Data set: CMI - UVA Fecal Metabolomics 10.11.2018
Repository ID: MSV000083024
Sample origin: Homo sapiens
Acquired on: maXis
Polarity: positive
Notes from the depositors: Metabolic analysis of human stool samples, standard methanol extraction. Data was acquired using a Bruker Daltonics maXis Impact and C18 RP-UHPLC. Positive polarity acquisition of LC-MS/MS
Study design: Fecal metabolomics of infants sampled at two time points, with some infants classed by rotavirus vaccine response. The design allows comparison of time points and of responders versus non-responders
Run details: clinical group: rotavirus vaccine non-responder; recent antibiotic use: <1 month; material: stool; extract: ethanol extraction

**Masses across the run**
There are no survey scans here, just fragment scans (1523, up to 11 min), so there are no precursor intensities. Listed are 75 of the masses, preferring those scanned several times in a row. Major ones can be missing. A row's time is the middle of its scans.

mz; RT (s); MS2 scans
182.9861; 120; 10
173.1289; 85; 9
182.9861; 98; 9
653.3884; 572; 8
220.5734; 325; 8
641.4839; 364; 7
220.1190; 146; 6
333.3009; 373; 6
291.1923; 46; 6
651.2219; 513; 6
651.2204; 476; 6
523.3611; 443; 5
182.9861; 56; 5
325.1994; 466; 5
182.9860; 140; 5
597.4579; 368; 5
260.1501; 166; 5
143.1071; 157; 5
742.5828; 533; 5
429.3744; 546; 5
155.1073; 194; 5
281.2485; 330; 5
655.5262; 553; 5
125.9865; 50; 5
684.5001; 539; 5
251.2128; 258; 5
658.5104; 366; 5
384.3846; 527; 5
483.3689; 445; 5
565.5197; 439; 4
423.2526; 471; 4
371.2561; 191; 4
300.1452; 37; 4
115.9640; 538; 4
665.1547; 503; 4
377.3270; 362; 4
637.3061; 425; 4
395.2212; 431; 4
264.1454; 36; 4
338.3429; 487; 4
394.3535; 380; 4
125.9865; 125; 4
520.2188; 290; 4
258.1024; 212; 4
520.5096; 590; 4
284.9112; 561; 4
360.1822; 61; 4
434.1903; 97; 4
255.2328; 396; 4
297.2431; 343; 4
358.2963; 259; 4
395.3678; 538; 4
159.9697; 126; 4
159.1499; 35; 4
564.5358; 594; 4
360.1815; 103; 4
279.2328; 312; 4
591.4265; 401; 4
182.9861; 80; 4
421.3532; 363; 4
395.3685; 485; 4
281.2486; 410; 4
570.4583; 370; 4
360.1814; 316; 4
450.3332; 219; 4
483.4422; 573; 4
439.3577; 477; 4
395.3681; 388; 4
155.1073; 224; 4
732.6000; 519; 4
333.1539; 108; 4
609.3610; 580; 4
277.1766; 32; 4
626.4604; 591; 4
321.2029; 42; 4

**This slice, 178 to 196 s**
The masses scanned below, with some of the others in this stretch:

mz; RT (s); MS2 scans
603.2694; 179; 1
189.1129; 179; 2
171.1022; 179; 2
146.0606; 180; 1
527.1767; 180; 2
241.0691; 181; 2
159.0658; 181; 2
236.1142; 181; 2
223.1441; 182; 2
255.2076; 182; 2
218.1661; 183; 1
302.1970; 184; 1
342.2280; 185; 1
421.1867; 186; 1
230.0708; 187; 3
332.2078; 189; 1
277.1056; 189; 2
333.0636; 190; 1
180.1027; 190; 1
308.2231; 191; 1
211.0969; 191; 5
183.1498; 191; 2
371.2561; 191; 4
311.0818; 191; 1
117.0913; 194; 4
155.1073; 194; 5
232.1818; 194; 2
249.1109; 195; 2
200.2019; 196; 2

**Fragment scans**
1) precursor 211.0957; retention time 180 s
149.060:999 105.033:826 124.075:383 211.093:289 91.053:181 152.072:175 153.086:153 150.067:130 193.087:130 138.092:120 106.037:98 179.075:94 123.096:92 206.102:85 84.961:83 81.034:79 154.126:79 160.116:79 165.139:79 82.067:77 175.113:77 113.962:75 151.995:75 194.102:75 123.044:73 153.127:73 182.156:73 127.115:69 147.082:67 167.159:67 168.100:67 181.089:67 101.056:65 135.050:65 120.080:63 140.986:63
Ion formula probably C9H16NaO4+. This scan alone may not settle the call.

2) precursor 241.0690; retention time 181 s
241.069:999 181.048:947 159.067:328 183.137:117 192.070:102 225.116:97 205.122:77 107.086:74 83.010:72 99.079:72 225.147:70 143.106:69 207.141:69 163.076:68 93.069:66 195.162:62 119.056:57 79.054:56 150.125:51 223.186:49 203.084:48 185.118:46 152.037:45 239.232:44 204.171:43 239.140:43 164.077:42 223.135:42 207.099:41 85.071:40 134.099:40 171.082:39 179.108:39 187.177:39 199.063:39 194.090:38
Tentatively triacetin, CC(=O)OCC(COC(C)=O)OC(C)=O (C9H14O6, [M+Na]+). (p = 0.58).
Peaks:
  m/z 241.069 C9H14NaO6+ precursor
  m/z 181.048 C7H10NaO4+
  m/z 83.010 C2H4NaO2+
  m/z 79.054 C6H7+
Structure candidates for C9H14O6 [M+Na]+, most likely first:
  triacetin, CC(=O)OCC(COC(C)=O)OC(C)=O, p=58%
  dimethyl 3-acetyloxypentanedioate, COC(=O)CC(CC(=O)OC)OC(C)=O, p=4%
  not listed, p=38%

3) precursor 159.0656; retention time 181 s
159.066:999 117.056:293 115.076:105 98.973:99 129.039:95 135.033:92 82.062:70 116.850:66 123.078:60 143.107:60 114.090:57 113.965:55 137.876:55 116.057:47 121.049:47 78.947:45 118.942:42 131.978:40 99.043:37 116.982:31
Ion formula probably C7H11O4+.

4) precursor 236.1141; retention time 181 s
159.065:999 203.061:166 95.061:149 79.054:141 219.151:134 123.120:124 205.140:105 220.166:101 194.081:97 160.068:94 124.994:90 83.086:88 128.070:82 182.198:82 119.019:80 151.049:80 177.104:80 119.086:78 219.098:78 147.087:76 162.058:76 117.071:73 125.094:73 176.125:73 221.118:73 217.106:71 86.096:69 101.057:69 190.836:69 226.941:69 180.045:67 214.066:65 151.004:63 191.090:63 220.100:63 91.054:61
Appears at about the same time as scan 2, and together they fit one molecule, C9H14O6, as [M+Na]+ there and [M+NH4]+ here. That would make the ion C9H18NO6+.
Peaks:
  m/z 159.065 C7H11O4+
  m/z 91.054 C7H7+
  m/z 83.086 C6H11+
  m/z 79.054 C6H7+

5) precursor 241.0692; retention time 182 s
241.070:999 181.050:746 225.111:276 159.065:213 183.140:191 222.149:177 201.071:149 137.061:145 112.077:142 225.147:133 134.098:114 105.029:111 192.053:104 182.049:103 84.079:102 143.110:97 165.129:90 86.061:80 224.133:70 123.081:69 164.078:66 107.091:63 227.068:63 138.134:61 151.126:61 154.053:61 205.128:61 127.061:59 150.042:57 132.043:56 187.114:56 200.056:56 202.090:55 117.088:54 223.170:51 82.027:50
Tentatively triacetin, CC(=O)OCC(COC(C)=O)OC(C)=O (C9H14O6, [M+Na]+).

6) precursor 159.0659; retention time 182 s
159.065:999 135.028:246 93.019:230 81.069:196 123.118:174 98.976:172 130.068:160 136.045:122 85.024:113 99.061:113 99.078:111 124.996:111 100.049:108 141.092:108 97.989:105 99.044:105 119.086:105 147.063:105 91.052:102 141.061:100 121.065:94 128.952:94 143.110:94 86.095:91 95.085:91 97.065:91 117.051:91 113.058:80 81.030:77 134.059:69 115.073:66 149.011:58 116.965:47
Precursor loses C2H4O2 to 99.044. Small ions: 121.065 C8H9O+, 97.065 C6H9O+, 95.085 C7H11+.

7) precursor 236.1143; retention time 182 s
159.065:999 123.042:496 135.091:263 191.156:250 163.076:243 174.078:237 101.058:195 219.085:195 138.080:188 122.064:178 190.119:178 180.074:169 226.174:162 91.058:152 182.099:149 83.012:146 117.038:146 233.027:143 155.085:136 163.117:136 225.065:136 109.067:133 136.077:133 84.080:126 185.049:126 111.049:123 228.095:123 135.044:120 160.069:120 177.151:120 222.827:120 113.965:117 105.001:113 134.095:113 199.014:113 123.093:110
Elutes with scan 2, and the two masses fit one molecule, C9H14O6, as [M+Na]+ there and [M+NH4]+ here. So this ion is probably C9H18NO6+.

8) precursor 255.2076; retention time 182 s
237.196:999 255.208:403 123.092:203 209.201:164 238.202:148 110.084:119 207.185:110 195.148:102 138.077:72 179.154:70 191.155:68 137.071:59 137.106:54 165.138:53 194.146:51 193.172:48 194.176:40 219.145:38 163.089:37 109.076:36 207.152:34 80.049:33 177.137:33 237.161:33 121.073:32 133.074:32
Ion formula probably C14H27N2O2+. (p = 0.78).
Peaks:
  m/z 255.208 C14H27N2O2+ precursor
  m/z 237.196 C14H25N2O+
  m/z 209.201 C13H25N2+
  m/z 207.185 C13H23N2+
  m/z 191.155 C12H19N2+
  m/z 179.154 C11H19N2+
  m/z 137.071 C7H9N2O+
  m/z 123.092 C7H11N2+

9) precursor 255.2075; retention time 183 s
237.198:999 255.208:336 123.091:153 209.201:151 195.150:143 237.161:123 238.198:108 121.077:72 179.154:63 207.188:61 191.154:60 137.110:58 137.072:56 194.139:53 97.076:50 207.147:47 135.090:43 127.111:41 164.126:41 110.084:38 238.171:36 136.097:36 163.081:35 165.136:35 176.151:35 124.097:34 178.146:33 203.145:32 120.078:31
Ion formula probably C14H27N2O2+. This scan alone may not settle the call.

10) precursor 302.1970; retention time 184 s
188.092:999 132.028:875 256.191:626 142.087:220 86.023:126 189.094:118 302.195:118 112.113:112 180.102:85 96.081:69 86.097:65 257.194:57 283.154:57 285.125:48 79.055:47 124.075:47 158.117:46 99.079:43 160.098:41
Likely formula C15H27NO5 ([M+H]+, ion C15H28NO5+). (p = 0.96).
Peaks:
  m/z 302.195 C15H28NO5+ precursor
  m/z 256.191 C14H26NO3+
  m/z 188.092 C8H14NO4+
  m/z 158.117 C8H16NO2+
  m/z 142.087 C7H12NO2+
  m/z 132.028 C4H6NO4+
  m/z 112.113 C7H14N+
  m/z 96.081 C6H10N+
  m/z 86.097 C5H12N+
  m/z 86.023 C3H4NO2+
  m/z 79.055 C6H7+

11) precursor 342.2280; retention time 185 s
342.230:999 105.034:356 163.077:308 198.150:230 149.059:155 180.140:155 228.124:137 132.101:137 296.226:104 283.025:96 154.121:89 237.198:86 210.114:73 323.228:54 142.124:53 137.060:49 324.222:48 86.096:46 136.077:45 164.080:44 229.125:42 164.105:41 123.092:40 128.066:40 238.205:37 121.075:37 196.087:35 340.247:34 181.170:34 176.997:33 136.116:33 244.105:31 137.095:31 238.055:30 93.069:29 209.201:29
Ion formula probably C18H32NO5+. (p = 0.87).
Peaks:
  m/z 342.230 C18H32NO5+ precursor
  m/z 228.124 C11H18NO4+
  m/z 210.114 C11H16NO3+
  m/z 198.150 C11H20NO2+
  m/z 163.077 C10H11O2+
  m/z 149.059 C9H9O2+
  m/z 137.060 C8H9O2+
  m/z 105.034 C7H5O+
  m/z 93.069 C7H9+
  m/z 86.096 C5H12N+

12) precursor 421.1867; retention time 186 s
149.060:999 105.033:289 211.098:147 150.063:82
Ion formula probably C22H29O8+. (p = 0.83).
Peaks:
  m/z 211.098 C11H15O4+
  m/z 149.060 C9H9O2+
  m/z 105.033 C7H5O+

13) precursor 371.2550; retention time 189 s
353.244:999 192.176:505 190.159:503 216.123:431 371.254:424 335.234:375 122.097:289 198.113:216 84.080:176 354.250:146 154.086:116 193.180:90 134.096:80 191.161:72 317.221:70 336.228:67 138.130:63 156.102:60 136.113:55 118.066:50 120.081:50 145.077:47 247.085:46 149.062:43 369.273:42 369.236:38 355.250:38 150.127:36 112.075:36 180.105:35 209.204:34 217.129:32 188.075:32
Likely formula C19H34N2O5 ([M+H]+, ion C19H35N2O5+). (p = 0.90).
Peaks:
  m/z 371.254 C19H35N2O5+ precursor
  m/z 353.244 C19H33N2O4+
  m/z 335.234 C19H31N2O3+
  m/z 216.123 C10H18NO4+
  m/z 198.113 C10H16NO3+
  m/z 192.176 C13H22N+
  m/z 190.159 C13H20N+
  m/z 156.102 C8H14NO2+
  m/z 154.086 C8H12NO2+
  m/z 136.113 C9H14N+
  m/z 122.097 C8H12N+
  m/z 120.081 C8H10N+
  m/z 118.066 C8H8N+

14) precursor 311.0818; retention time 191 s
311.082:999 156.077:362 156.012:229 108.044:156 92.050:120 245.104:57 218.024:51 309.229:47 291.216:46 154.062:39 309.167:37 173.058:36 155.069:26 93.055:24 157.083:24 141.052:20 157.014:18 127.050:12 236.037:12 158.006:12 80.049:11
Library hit: Sulfadimethoxine; C12H14N4O4S; [M+H]+; COc1cc(NS(=O)(=O)c2ccc(N)cc2)nc(OC)n1. The isomer Sulfadoxine (COc1ncnc(NS(=O)(=O)c2ccc(N)cc2)c1OC) fits about as well.
Peaks:
  m/z 311.082 C12H15N4O4S+ precursor
  m/z 245.104 C12H13N4O2+
  m/z 218.024 C6H8N3O4S+
  m/z 173.058 C9H7N3O+•
  m/z 156.077 C6H10N3O2+
  m/z 156.012 C6H6NO2S+
  m/z 154.062 C6H8N3O2+
  m/z 127.050 C5H7N2O2+
  m/z 108.044 C6H6NO+
  m/z 92.050 C6H6N+
  m/z 80.049 C5H6N+

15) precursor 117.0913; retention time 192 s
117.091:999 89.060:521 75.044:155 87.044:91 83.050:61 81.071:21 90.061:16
Likely formula C6H12O2 ([M+H]+, ion C6H13O2+). (p = 0.99).
Peaks:
  m/z 117.091 C6H13O2+ precursor
  m/z 89.060 C4H9O2+
  m/z 87.044 C4H7O2+
  m/z 83.050 C5H7O+
  m/z 81.071 C6H9+
  m/z 75.044 C3H7O2+
Structure candidates for C6H12O2 [M+H]+, most likely first:
  hexanoate, CCCCCC(=O)O, p=37%
  4-Methylvaleric acid, CC(C)CCC(=O)O, p=7%
  2-Methylvaleric Acid, CCCC(C)C(=O)O, p=4%
  2,2-dimethylbutyric acid, CCC(C)(C)C(=O)O, p=3%
  2-ethylbutyric acid, CCC(CC)C(=O)O, p=3%
  not listed, p=46%

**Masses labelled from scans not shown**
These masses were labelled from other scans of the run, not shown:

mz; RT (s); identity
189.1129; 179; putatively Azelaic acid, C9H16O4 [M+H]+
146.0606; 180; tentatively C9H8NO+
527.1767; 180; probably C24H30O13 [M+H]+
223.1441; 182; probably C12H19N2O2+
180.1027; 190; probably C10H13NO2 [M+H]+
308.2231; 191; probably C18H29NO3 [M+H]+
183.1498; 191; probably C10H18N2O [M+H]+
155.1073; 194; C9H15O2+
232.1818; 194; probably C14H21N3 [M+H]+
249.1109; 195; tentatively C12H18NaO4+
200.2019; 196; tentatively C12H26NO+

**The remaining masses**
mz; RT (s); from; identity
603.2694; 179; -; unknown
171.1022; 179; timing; probably [M+H-H2O]+ of the molecule that gives 189.1129 (putatively Azelaic acid)
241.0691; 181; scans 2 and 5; tentatively triacetin, C9H14O6 [M+Na]+
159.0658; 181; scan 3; tentatively C7H11O4+
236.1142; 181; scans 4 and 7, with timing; probably [M+NH4]+ of the molecule that gives 241.0691 (tentatively triacetin)
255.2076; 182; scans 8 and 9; tentatively C14H27N2O2+
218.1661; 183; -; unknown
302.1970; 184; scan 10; probably C15H27NO5 [M+H]+
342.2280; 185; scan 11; tentatively C18H32NO5+
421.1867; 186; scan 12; tentatively C22H29O8+
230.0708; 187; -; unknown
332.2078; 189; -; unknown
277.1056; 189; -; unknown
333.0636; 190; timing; probably [M+Na]+ of the molecule that gives 311.0818 (putatively Sulfadimethoxine or an isomer), often an added standard
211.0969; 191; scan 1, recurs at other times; tentatively C9H16NaO4+ (perhaps background, or a peak's tail)
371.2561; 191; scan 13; probably C19H34N2O5 [M+H]+
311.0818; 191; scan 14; putatively Sulfadimethoxine or an isomer, C12H14N4O4S [M+H]+, often an added standard
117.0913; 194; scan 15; probably C6H12O2 [M+H]+

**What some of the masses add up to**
- At 179 s, 2 masses probably come from one molecule, putatively Azelaic acid (C9H16O4): 189.1129 [M+H]+ and 171.1022 [M+H-H2O]+.
- At 181 s, 2 masses probably come from one molecule, tentatively triacetin (C9H14O6): 241.0691 [M+Na]+ and 236.1142 [M+NH4]+.
- At 191 s, 2 masses probably come from one molecule, putatively Sulfadimethoxine or an isomer (C12H14N4O4S), often an added standard: 311.0818 [M+H]+ and 333.0636 [M+Na]+.